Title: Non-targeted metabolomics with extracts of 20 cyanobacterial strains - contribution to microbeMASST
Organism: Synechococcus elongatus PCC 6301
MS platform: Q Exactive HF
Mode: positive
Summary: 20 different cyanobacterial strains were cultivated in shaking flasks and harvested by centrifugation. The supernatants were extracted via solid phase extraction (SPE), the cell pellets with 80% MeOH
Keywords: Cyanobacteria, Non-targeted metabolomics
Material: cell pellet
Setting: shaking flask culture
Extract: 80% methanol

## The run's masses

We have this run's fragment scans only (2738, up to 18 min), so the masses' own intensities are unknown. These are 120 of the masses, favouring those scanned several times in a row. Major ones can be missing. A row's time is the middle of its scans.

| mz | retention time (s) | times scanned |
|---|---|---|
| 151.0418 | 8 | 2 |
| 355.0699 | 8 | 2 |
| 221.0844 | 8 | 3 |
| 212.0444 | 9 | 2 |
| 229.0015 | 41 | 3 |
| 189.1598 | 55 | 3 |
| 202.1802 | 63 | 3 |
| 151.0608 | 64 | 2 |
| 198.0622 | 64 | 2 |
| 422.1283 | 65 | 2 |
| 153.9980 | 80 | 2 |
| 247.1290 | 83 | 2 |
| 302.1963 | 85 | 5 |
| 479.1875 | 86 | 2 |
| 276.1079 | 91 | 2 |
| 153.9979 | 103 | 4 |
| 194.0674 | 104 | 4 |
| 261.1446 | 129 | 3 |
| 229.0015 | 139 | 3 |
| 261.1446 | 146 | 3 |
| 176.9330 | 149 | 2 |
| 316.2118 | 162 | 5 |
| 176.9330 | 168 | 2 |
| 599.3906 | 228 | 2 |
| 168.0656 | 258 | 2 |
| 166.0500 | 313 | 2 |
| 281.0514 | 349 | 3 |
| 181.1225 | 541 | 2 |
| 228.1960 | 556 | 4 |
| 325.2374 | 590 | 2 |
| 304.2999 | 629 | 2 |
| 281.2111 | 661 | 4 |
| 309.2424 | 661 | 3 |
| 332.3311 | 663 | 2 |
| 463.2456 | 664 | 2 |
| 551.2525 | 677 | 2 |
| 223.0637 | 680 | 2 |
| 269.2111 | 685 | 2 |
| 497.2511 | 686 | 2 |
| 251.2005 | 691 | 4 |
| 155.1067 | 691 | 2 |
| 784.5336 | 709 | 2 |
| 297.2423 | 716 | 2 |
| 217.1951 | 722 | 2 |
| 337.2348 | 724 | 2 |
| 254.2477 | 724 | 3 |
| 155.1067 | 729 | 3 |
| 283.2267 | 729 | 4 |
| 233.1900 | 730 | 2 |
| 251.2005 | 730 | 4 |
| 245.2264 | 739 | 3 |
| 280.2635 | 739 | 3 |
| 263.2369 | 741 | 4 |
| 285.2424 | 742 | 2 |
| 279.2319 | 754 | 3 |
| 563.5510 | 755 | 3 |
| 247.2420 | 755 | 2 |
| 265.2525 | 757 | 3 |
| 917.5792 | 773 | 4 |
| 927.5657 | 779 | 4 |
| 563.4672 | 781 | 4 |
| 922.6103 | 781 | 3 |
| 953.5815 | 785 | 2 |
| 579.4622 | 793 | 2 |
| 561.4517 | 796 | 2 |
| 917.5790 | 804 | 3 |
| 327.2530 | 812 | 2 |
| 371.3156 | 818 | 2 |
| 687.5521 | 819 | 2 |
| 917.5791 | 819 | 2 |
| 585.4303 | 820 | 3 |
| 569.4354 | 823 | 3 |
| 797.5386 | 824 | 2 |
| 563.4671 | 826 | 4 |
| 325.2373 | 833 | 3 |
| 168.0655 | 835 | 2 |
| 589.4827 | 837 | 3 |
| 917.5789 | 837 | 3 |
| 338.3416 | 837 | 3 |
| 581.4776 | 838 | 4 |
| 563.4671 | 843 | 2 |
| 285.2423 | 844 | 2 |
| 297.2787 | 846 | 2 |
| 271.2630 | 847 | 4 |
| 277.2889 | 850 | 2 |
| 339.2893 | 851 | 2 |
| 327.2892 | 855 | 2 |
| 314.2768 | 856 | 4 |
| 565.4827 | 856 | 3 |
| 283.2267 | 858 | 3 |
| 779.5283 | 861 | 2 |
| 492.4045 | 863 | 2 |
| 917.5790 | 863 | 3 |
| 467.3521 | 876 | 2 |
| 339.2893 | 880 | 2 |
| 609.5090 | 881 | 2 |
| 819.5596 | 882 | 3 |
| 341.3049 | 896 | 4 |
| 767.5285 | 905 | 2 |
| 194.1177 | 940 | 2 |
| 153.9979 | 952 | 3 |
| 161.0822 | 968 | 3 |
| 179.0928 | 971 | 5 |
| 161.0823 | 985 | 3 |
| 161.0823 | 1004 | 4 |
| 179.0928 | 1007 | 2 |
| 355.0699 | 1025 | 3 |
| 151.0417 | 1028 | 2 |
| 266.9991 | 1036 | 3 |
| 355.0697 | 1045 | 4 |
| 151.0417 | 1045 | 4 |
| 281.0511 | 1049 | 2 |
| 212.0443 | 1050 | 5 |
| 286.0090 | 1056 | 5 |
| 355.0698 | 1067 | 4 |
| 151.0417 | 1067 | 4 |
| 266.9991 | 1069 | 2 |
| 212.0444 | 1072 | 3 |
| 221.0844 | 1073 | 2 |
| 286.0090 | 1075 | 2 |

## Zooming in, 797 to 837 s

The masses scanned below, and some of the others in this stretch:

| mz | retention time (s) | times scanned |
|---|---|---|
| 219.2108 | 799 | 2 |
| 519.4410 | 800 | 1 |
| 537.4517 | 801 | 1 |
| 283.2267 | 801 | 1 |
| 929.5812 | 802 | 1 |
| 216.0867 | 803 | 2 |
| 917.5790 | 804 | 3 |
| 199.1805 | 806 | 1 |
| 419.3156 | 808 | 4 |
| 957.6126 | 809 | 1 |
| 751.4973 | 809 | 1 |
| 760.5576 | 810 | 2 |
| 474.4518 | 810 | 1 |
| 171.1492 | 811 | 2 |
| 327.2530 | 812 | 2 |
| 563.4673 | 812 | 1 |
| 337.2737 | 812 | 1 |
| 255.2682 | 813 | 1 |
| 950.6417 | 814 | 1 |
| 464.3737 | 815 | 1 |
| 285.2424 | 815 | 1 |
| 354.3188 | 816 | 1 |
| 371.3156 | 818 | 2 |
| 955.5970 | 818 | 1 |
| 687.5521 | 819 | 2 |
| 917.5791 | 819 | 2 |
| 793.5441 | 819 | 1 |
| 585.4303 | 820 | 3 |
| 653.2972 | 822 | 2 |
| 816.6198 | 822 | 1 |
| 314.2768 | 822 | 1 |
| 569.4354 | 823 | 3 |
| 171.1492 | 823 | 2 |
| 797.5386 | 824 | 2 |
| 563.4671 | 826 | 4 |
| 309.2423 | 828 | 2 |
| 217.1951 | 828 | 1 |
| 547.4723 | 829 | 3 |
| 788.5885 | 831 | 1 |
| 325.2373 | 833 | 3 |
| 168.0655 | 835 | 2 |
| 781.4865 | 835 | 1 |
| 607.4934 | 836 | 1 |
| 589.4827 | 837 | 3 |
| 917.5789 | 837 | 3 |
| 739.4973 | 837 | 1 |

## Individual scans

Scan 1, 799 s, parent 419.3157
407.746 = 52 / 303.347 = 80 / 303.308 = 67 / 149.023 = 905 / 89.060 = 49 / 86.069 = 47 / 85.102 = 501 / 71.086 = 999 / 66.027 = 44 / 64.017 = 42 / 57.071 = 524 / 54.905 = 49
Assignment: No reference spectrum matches. Formula: undetermined. Fragments with one fitting formula: 149.023 C8H5O3+, 85.102 C6H13+, 71.086 C5H11+.

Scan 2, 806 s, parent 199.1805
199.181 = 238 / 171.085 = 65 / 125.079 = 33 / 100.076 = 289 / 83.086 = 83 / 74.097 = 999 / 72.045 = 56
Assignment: Ion C11H23N2O+, likely [M+H]+ of C11H22N2O; structure open. Confidence 0.96. Class: Organic carbonic acids and derivatives.
Annotated peaks:
  72.045: C3H6NO+ (C8H17N lost)
  74.097: C4H12N+ (C7H11NO lost)
  83.086: C6H11+ (C5H12N2O lost)
  100.076: C5H10NO+ (C6H13N lost)
  199.181: precursor
Structure candidates for C11H22N2O [M+H]+, most likely first:
  0.20 3-cyclohexyl-1,1-diethylurea, CCN(CC)C(=O)NC1CCCCC1
  0.80 none of these

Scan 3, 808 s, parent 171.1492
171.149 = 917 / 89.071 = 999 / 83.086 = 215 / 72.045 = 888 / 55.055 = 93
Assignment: Ion C9H19N2O+, likely [M+H]+ of C9H18N2O; structure open. Confidence 0.90.
Annotated peaks:
  55.055: C4H7+ (C5H12N2O lost)
  72.045: C3H6NO+ (C6H13N lost)
  83.086: C6H11+ (C3H8N2O lost)
  89.071: C3H9N2O+ (C6H10 lost)
  171.149: precursor
Structure candidates for C9H18N2O [M+H]+, most likely first:
  0.28 3-Cyclohexyl-1,1-dimethylurea, CN(C)C(=O)NC1CCCCC1
  0.72 none of these

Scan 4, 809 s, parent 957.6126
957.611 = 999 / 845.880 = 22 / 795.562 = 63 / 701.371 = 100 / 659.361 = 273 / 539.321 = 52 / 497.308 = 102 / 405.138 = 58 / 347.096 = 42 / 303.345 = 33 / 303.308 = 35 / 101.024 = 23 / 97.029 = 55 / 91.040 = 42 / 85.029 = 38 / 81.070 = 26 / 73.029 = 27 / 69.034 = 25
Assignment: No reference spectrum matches. Formula: undetermined. Losses from the precursor: C6H10O5 to 795.562. Fragments with one fitting formula: 101.024 C4H5O3+, 97.029 C5H5O2+, 85.029 C4H5O2+, 81.070 C6H9+, 73.029 C3H5O2+, 69.034 C4H5O+.

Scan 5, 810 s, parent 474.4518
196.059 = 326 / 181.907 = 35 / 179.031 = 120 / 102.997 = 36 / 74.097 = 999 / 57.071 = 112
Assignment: Tentative composition C28H60NO4+. Confidence 0.72. Class: Glycerolipids.
Annotated peaks:
  57.071: C4H9+

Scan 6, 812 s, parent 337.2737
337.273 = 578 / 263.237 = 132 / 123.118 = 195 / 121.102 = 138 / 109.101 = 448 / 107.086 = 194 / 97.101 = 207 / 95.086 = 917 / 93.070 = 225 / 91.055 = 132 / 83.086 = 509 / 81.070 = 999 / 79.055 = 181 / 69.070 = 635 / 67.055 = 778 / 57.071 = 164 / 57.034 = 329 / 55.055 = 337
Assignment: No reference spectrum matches. Ranked ion formulas (unconfirmed): C21H37O3+ 0.84. If C21H37O3+: fragments: 263.237 C18H31O+, 123.118 C9H15+, 121.102 C9H13+, 109.101 C8H13+, 107.086 C8H11+, 97.101 C7H13+, 95.086 C7H11+, 93.070 C7H9+, 91.055 C7H7+, 83.086 C6H11+, 81.070 C6H9+, 79.055 C6H7+, 69.070 C5H9+, 67.055 C5H7+, 57.071 C4H9+, 57.034 C3H5O+, 55.055 C4H7+.

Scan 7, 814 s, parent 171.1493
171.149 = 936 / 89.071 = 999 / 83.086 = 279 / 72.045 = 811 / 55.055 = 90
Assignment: Ion C9H19N2O+, likely [M+H]+ of C9H18N2O; structure open. Confidence 0.91.
Annotated peaks:
  55.055: C4H7+ (C5H12N2O lost)
  72.045: C3H6NO+ (C6H13N lost)
  83.086: C6H11+ (C3H8N2O lost)
  89.071: C3H9N2O+ (C6H10 lost)
  171.149: precursor
Structure candidates for C9H18N2O [M+H]+, most likely first:
  0.28 3-Cyclohexyl-1,1-dimethylurea, CN(C)C(=O)NC1CCCCC1
  0.72 none of these

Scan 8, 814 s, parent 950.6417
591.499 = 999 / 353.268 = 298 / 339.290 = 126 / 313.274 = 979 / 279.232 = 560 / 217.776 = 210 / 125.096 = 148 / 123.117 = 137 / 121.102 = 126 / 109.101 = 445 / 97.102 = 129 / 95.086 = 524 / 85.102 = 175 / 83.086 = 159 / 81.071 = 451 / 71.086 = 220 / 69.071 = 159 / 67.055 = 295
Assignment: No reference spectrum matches. Formula: undetermined. Fragments with one fitting formula: 125.096 C8H13O+, 123.117 C9H15+, 121.102 C9H13+, 109.101 C8H13+, 97.102 C7H13+, 95.086 C7H11+, 85.102 C6H13+, 83.086 C6H11+, 81.071 C6H9+, 69.071 C5H9+, 67.055 C5H7+.

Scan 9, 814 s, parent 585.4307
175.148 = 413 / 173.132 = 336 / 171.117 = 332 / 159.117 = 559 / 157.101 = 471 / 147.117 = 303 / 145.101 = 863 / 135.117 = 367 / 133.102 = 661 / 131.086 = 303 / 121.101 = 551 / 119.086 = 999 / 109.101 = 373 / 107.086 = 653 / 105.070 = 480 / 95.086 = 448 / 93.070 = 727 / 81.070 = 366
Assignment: [M+H]+ of C40H56O3. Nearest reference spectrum Antheraxanthin, CC(C=CC=C(C)C=CC1=C(C)CC(O)CC1(C)C)=CC=CC=C(C)C=CC=C(C)C=CC12OC1(C)CC(O)CC2(C)C; the fit is partial, so an isomer is as likely. Class: Lipids and lipid-like molecules / Prenol lipids.
Annotated peaks:
  93.070: C7H9+
  95.086: C7H11+
  105.070: C8H9+
  107.086: C8H11+
  109.101: C8H13+
  119.086: C9H11+
  121.101: C9H13+
  131.086: C10H11+
  133.102: C10H13+
  135.117: C10H15+
  145.101: C11H13+
  147.117: C11H15+
  157.101: C12H13+
  159.117: C12H15+
  171.117: C13H15+
  173.132: C13H17+
  175.148: C13H19+

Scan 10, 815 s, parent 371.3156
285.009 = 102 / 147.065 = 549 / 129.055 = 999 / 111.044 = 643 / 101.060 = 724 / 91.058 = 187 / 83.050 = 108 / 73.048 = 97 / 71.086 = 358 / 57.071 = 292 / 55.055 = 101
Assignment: [M+H]+ of Di(2-ethylhexyl) adipate (C22H42O4); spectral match. C(CCCC(=O)OCC(CC)CCCC)C(=O)OCC(CC)CCCC. (Lipids and lipid-like molecules > Fatty Acyls).
Annotated peaks:
  55.055: C4H7+
  57.071: C4H9+ (*CCCC)
  71.086: C5H11+
  83.050: C5H7O+
  101.060: C5H9O2+
  111.044: C6H7O2+
  129.055: C6H9O3+
  147.065: C6H11O4+

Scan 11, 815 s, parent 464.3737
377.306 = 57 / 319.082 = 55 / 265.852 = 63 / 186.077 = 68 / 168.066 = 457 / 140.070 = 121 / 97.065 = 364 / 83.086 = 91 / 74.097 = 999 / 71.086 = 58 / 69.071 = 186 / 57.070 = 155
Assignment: Tentative composition C28H50NO4+. This scan alone may not settle the call. Confidence 0.85.
Annotated peaks:
  57.070: C4H9+
  69.071: C5H9+
  71.086: C5H11+
  74.097: C4H12N+
  83.086: C6H11+
  97.065: C6H9O+
  140.070: C7H10NO2+
  168.066: C8H10NO3+
  186.077: C8H12NO4+
  377.306: C24H41O3+ (C4H9NO lost)

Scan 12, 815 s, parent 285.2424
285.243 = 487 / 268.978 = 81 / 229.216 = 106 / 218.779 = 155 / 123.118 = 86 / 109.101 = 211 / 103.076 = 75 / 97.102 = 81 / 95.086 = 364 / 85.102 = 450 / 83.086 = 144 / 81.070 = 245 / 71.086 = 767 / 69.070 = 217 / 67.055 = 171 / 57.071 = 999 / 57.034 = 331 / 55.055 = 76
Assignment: Ion C17H33O3+, likely [M+H-H2O]+ of C17H34O4; structure open. Confidence 0.86. Class: Glycerolipids.
Annotated peaks:
  55.055: C4H7+
  57.034: C3H5O+
  57.071: C4H9+
  67.055: C5H7+
  69.070: C5H9+
  71.086: C5H11+
  81.070: C6H9+
  83.086: C6H11+
  85.102: C6H13+
  95.086: C7H11+ (C10H22O3 lost)
  97.102: C7H13+ (C10H20O3 lost)
  103.076: C5H11O2+ (C12H22O lost)
  109.101: C8H13+ (C9H20O3 lost)
  123.118: C9H15+ (C8H18O3 lost)
  285.243: precursor

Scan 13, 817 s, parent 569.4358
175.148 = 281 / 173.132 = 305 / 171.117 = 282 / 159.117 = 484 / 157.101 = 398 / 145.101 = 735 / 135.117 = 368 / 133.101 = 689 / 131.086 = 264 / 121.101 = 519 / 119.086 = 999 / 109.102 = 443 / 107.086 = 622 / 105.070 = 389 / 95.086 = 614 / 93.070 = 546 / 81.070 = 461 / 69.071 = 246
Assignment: C40H56O2, [M+H]+: Zeaxanthin or an isomer (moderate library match). C(=CC=C(C)C=CC1=C(C)CC(O)CC1(C)C)C(C)=CC=CC=C(C)C=CC=C(C)C=CC1=C(C)CC(O)CC1(C)C. Compound class: Lipids and lipid-like molecules > Prenol lipids.
Annotated peaks:
  93.070: C7H9+
  95.086: C7H11+
  105.070: C8H9+
  107.086: C8H11+
  109.102: C8H13+
  119.086: C9H11+
  121.101: C9H13+
  131.086: C10H11+
  133.101: C10H13+
  135.117: C10H15+
  145.101: C11H13+
  157.101: C12H13+
  159.117: C12H15+
  171.117: C13H15+
  173.132: C13H17+
  175.148: C13H19+

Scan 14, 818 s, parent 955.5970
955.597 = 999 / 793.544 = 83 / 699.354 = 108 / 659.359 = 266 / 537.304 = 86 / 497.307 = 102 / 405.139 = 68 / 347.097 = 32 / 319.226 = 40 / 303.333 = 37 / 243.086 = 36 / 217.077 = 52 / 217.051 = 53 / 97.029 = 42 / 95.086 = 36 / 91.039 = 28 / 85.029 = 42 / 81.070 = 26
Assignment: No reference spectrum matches. Formula: undetermined. Fragments with one fitting formula: 97.029 C5H5O2+, 95.086 C7H11+, 91.039 C3H7O3+, 81.070 C6H9+.

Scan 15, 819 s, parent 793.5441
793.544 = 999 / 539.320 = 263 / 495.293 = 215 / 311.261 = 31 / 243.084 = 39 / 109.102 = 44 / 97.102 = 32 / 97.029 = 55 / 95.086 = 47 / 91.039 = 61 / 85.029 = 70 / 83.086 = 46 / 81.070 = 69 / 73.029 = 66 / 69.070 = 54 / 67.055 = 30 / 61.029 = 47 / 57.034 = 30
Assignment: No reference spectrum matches. Formula: undetermined. Fragments with one fitting formula: 109.102 C8H13+, 97.102 C7H13+, 97.029 C5H5O2+, 95.086 C7H11+, 91.039 C3H7O3+, 85.029 C4H5O2+, 83.086 C6H11+, 81.070 C6H9+, 73.029 C3H5O2+, 69.070 C5H9+.

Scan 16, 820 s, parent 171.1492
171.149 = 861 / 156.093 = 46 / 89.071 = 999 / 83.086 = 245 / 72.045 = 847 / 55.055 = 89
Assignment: Ion C9H19N2O+, likely [M+H]+ of C9H18N2O; structure open. Confidence 0.90.
Annotated peaks:
  55.055: C4H7+ (C5H12N2O lost)
  72.045: C3H6NO+ (C6H13N lost)
  83.086: C6H11+ (C3H8N2O lost)
  89.071: C3H9N2O+ (C6H10 lost)
  171.149: precursor
Structure candidates for C9H18N2O [M+H]+, most likely first:
  0.28 3-Cyclohexyl-1,1-dimethylurea, CN(C)C(=O)NC1CCCCC1
  0.72 none of these

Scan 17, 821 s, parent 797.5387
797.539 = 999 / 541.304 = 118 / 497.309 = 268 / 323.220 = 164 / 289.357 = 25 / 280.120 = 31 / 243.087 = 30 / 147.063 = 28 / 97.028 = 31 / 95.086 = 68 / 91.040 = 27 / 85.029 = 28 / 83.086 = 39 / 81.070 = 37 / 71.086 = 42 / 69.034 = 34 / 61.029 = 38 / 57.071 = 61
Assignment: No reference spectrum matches. Formula: undetermined. Fragments with one fitting formula: 97.028 C5H5O2+, 95.086 C7H11+, 91.040 C3H7O3+, 83.086 C6H11+, 81.070 C6H9+, 71.086 C5H11+, 69.034 C4H5O+, 61.029 C2H5O2+, 57.071 C4H9+.

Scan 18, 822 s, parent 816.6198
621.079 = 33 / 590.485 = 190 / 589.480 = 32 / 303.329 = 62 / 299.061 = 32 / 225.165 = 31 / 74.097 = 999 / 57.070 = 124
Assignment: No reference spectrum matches. Formula: undetermined. Fragments with one fitting formula: 74.097 C4H12N+, 57.070 C4H9+.

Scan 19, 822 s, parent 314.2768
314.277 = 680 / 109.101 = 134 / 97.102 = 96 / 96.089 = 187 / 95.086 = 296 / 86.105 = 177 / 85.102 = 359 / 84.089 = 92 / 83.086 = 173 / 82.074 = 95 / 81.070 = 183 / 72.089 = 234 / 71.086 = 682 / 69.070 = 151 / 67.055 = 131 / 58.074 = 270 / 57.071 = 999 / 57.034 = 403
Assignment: Likely the lipid MG 16:0 (C19H38O4, [M+H-H2O]+). The selected precursor is its M+1 isotope peak. Confidence 0.73.

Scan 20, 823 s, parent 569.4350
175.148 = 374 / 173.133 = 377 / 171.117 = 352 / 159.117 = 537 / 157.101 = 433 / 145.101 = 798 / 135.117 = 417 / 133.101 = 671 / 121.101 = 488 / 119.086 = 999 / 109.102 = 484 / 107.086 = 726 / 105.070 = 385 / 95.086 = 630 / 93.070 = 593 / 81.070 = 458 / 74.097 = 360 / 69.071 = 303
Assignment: Likely Zeaxanthin, CC(C=CC=C(C)C=CC1=C(C)CC(O)CC1(C)C)=CC=CC=C(C)C=CC=C(C)C=CC1=C(C)CC(O)CC1(C)C or a close isomer (C40H56O2, [M+H]+). Confidence 0.80. Class: Prenol lipids.
Annotated peaks:
  69.071: C5H9+
  81.070: C6H9+
  93.070: C7H9+
  95.086: C7H11+
  105.070: C8H9+
  107.086: C8H11+
  109.102: C8H13+
  119.086: C9H11+
  121.101: C9H13+
  133.101: C10H13+
  135.117: C10H15+
  145.101: C11H13+
  157.101: C12H13+
  159.117: C12H15+
  171.117: C13H15+
  173.133: C13H17+
  175.148: C13H19+
Structure candidates for C40H56O2 [M+H]+, most likely first:
  0.43 Zeaxanthin, CC(C=CC=C(C)C=CC1=C(C)CC(O)CC1(C)C)=CC=CC=C(C)C=CC=C(C)C=CC1=C(C)CC(O)CC1(C)C
  0.03 Isozeaxanthin, CC(C=CC=C(C)C=CC1=C(C)C(O)CCC1(C)C)=CC=CC=C(C)C=CC=C(C)C=CC1=C(C)C(O)CCC1(C)C
  0.54 none of these

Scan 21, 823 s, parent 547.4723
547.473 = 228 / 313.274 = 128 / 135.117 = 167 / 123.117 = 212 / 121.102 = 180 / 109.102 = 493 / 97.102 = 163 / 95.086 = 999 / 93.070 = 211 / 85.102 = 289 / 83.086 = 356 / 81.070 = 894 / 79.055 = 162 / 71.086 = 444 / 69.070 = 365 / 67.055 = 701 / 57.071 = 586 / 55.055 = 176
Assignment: Ion C35H63O4+, likely [M+H-H2O]+ of C35H64O5; structure open. Confidence 0.93. Class: Glycerolipids.
Annotated peaks:
  55.055: C4H7+
  57.071: C4H9+
  67.055: C5H7+
  69.070: C5H9+
  71.086: C5H11+
  79.055: C6H7+
  81.070: C6H9+
  83.086: C6H11+
  85.102: C6H13+
  93.070: C7H9+
  95.086: C7H11+
  97.102: C7H13+
  109.102: C8H13+
  121.102: C9H13+
  123.117: C9H15+
  135.117: C10H15+
  313.274: C19H37O3+
  547.473: precursor

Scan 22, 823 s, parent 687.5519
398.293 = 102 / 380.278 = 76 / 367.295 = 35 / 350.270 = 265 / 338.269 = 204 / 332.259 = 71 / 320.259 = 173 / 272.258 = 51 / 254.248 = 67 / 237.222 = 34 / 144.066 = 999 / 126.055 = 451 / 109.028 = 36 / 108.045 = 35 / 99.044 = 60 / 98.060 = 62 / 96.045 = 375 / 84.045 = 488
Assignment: Ion C38H75N2O8+, likely [M+H]+ of C38H74N2O8; structure open. Confidence 0.82.
Annotated peaks:
  84.045: C4H6NO+
  96.045: C5H6NO+
  98.060: C5H8NO+
  99.044: C5H7O2+
  126.055: C6H8NO2+
  144.066: C6H10NO3+
  254.248: C16H32NO+
  320.259: C20H34NO2+
  332.259: C21H34NO2+
  338.269: C20H36NO3+
  350.270: C21H36NO3+
Structure candidates for C38H74N2O8 [M+H]+, most likely first:
  0.06 CC(C)CCCCCCCCCCC(O)CC(=O)NC1C(O)OC(CO)C(O)C1NC(=O)CC(O)CCCCCCCCCCC(C)C (in silico)
  0.05 CCCCCCCCCCCCCC(O)CC(=O)NC1C(O)OC(CO)C(O)C1NC(=O)CC(O)CCCCCCCCCCCCC (in silico)
  0.89 none of these

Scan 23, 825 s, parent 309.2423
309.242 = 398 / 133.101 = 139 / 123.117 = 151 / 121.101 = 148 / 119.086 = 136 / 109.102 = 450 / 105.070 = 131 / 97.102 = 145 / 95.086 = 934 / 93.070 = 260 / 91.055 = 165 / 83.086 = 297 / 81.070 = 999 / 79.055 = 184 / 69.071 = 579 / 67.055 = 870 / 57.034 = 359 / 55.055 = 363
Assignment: Tentatively the lipid MG 16:2 (C19H34O4, [M+H-H2O]+). Confidence 0.58.
Annotated peaks:
  55.055: C4H7+
  57.034: C3H5O+
  67.055: C5H7+
  69.071: C5H9+
  79.055: C6H7+
  81.070: C6H9+
  83.086: C6H11+
  91.055: C7H7+
  93.070: C7H9+
  95.086: C7H11+
  97.102: C7H13+
  105.070: C8H9+
  109.102: C8H13+
  119.086: C9H11+ (C10H22O3 lost)
  121.101: C9H13+ (C10H20O3 lost)
  123.117: C9H15+ (C10H18O3 lost)
  133.101: C10H13+ (C9H20O3 lost)
  309.242: precursor

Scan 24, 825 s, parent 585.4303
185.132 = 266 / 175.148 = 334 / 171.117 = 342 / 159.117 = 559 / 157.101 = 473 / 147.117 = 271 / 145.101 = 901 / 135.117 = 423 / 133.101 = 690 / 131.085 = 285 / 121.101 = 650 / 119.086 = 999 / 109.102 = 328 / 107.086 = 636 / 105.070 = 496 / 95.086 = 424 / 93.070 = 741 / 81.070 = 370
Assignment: Tentative: Antheraxanthin (C40H56O3, [M+H]+), CC(C=CC=C(C)C=CC1=C(C)CC(O)CC1(C)C)=CC=CC=C(C)C=CC=C(C)C=CC12OC1(C)CC(O)CC2(C)C, or a close isomer. Class: Lipids and lipid-like molecules > Prenol lipids.
Annotated peaks:
  93.070: C7H9+
  95.086: C7H11+
  105.070: C8H9+
  107.086: C8H11+
  109.102: C8H13+
  119.086: C9H11+
  121.101: C9H13+
  131.085: C10H11+
  133.101: C10H13+
  135.117: C10H15+
  145.101: C11H13+
  147.117: C11H15+
  157.101: C12H13+
  159.117: C12H15+
  171.117: C13H15+
  175.148: C13H19+
  185.132: C14H17+

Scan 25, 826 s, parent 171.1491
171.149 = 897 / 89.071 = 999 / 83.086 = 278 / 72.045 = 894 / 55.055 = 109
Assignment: Ion C9H19N2O+, likely [M+H]+ of C9H18N2O; structure open. Confidence 0.90.
Annotated peaks:
  55.055: C4H7+ (C5H12N2O lost)
  72.045: C3H6NO+ (C6H13N lost)
  83.086: C6H11+ (C3H8N2O lost)
  89.071: C3H9N2O+ (C6H10 lost)
  171.149: precursor
Structure candidates for C9H18N2O [M+H]+, most likely first:
  0.28 3-Cyclohexyl-1,1-dimethylurea, CN(C)C(=O)NC1CCCCC1
  0.72 none of these

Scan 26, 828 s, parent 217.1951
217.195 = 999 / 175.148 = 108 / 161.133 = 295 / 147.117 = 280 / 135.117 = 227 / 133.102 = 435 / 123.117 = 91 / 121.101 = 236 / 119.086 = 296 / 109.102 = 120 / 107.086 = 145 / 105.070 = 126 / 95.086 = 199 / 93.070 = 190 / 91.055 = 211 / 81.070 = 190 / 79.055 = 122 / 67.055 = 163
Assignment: Ion formula C16H25+; adduct and structure open. Confidence 1.00.
Annotated peaks:
  67.055: C5H7+ (C11H18 lost)
  79.055: C6H7+ (C10H18 lost)
  81.070: C6H9+ (C10H16 lost)
  91.055: C7H7+ (C9H18 lost)
  93.070: C7H9+ (C9H16 lost)
  95.086: C7H11+ (C9H14 lost)
  105.070: C8H9+ (C8H16 lost)
  107.086: C8H11+ (C8H14 lost)
  109.102: C8H13+ (C8H12 lost)
  119.086: C9H11+ (C7H14 lost)
  121.101: C9H13+ (C7H12 lost)
  123.117: C9H15+ (C7H10 lost)
  133.102: C10H13+ (C6H12 lost)
  135.117: C10H15+ (C6H10 lost)
  147.117: C11H15+ (C5H10 lost)
  161.133: C12H17+ (C4H8 lost)
  175.148: C13H19+ (C3H6 lost)
  217.195: precursor

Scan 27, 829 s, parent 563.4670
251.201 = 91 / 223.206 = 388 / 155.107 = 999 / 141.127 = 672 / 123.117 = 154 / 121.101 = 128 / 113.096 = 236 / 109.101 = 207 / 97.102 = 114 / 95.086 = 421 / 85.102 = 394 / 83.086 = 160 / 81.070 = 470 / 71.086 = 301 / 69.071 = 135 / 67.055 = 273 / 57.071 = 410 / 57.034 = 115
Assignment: Tentative composition C35H63O5+.
Annotated peaks:
  57.034: C3H5O+
  57.071: C4H9+
  67.055: C5H7+
  69.071: C5H9+
  71.086: C5H11+
  81.070: C6H9+
  83.086: C6H11+
  85.102: C6H13+
  95.086: C7H11+
  97.102: C7H13+
  109.101: C8H13+
  113.096: C7H13O+
  121.101: C9H13+
  123.117: C9H15+
  141.127: C9H17O+
  155.107: C9H15O2+
  223.206: C15H27O+
  251.201: C16H27O2+

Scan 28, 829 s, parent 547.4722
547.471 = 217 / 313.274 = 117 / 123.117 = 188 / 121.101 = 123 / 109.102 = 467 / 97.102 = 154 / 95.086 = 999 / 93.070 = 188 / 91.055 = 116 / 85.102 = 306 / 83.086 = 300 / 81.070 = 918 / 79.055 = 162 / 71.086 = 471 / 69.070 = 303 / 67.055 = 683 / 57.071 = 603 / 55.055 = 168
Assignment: Ion C35H63O4+, likely [M+H-H2O]+ of C35H64O5; structure open. Confidence 0.92. Class: Glycerolipids.
Annotated peaks:
  55.055: C4H7+
  57.071: C4H9+
  67.055: C5H7+
  69.070: C5H9+
  71.086: C5H11+
  79.055: C6H7+
  81.070: C6H9+
  83.086: C6H11+
  85.102: C6H13+
  91.055: C7H7+
  93.070: C7H9+
  95.086: C7H11+
  97.102: C7H13+
  109.102: C8H13+
  121.101: C9H13+
  123.117: C9H15+
  547.471: precursor

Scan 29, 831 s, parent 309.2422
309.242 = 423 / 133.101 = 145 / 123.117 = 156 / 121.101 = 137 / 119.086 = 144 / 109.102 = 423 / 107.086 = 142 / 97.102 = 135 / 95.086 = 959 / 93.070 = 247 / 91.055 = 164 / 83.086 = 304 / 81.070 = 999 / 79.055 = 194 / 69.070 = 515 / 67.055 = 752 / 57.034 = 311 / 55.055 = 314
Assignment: Ion formula C19H33O3+; adduct and structure open. Confidence 1.00.
Annotated peaks:
  55.055: C4H7+
  57.034: C3H5O+
  67.055: C5H7+
  69.070: C5H9+
  79.055: C6H7+
  81.070: C6H9+
  83.086: C6H11+
  91.055: C7H7+
  93.070: C7H9+
  95.086: C7H11+
  97.102: C7H13+
  107.086: C8H11+
  109.102: C8H13+
  119.086: C9H11+ (C10H22O3 lost)
  121.101: C9H13+ (C10H20O3 lost)
  123.117: C9H15+ (C10H18O3 lost)
  133.101: C10H13+ (C9H20O3 lost)
  309.242: precursor

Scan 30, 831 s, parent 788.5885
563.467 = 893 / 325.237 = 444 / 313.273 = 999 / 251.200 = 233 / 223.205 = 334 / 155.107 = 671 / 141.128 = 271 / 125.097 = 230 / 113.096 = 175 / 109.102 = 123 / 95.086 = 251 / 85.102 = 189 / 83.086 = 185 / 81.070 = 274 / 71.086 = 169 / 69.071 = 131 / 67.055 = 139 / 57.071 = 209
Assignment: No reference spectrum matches. Formula: undetermined. Fragments with one fitting formula: 155.107 C9H15O2+, 141.128 C9H17O+, 125.097 C8H13O+, 113.096 C7H13O+, 109.102 C8H13+, 95.086 C7H11+, 85.102 C6H13+, 83.086 C6H11+, 81.070 C6H9+, 71.086 C5H11+, 69.071 C5H9+, 57.071 C4H9+.

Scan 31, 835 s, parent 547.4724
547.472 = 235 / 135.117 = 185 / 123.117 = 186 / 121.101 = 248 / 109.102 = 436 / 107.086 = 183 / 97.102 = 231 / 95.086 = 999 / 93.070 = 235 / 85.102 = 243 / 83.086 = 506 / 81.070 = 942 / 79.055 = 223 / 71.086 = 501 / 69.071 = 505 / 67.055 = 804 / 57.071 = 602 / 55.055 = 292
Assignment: Ion C35H63O4+, likely [M+H-H2O]+ of C35H64O5; structure open. Confidence 0.94. Class: Glycerolipids.
Annotated peaks:
  55.055: C4H7+
  57.071: C4H9+
  67.055: C5H7+
  69.071: C5H9+
  71.086: C5H11+
  79.055: C6H7+
  81.070: C6H9+
  83.086: C6H11+
  85.102: C6H13+
  93.070: C7H9+
  95.086: C7H11+
  97.102: C7H13+
  107.086: C8H11+
  109.102: C8H13+
  121.101: C9H13+
  123.117: C9H15+
  135.117: C10H15+
  547.472: precursor

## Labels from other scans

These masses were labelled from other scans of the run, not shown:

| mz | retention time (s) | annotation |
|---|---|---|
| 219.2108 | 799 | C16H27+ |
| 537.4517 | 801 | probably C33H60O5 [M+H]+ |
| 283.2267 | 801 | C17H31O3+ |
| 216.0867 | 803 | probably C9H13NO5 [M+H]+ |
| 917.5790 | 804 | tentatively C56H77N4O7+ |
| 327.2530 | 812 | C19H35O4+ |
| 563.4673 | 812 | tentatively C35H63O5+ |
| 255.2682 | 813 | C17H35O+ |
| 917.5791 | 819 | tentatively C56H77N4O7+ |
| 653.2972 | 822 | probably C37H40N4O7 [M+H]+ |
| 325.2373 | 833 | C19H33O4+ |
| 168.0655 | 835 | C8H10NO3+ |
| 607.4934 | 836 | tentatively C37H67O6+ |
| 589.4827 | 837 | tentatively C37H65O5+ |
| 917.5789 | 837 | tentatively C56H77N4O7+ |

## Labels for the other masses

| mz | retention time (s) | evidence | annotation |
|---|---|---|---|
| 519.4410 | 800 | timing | probably [M+H-H2O]+ of the molecule that gives 537.4517 (C33H60O5) |
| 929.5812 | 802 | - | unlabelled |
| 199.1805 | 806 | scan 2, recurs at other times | probably C11H22N2O [M+H]+ (perhaps background, or a peak's tail) |
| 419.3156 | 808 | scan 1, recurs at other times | unlabelled (perhaps background, or a peak's tail) |
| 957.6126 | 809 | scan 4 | unlabelled |
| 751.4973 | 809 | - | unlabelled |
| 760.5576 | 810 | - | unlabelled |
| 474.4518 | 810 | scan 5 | tentatively C28H60NO4+ |
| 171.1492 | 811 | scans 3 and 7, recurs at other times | probably C9H18N2O [M+H]+ (perhaps background, or a peak's tail) |
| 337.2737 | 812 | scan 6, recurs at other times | unlabelled (perhaps background, or a peak's tail) |
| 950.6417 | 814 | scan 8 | unlabelled |
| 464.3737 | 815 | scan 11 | tentatively C28H50NO4+ |
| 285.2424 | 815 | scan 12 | probably C17H34O4 [M+H-H2O]+ |
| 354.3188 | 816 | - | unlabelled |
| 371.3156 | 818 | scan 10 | putatively Di(2-ethylhexyl) adipate, C22H42O4 [M+H]+, usually a lab contaminant |
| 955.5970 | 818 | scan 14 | unlabelled |
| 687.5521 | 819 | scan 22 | probably C38H74N2O8 [M+H]+ |
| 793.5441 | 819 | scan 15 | unlabelled |
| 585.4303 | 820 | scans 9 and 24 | tentatively Antheraxanthin or an isomer, C40H56O3 [M+H]+ |
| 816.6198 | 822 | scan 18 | unlabelled |
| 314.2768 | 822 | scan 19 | perhaps an isotope peak of C19H37O3+ |
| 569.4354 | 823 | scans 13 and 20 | likely Zeaxanthin or an isomer, C40H56O2 [M+H]+ |
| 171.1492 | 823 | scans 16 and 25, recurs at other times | probably C9H18N2O [M+H]+ (perhaps background, or a peak's tail) |
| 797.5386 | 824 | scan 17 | unlabelled |
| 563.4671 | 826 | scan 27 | tentatively C35H63O5+ |
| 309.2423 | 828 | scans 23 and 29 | tentatively MG 16:2, C19H34O4 [M+H-H2O]+ |
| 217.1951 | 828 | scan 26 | C16H25+ |
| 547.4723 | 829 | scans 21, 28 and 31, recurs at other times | probably C35H64O5 [M+H-H2O]+ (perhaps background, or a peak's tail) |
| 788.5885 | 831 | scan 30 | unlabelled |
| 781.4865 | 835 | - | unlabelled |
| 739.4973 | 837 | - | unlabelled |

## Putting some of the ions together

- At 801 s, 2 masses probably come from one molecule, C33H60O5: 537.4517 [M+H]+ and 519.4410 [M+H-H2O]+.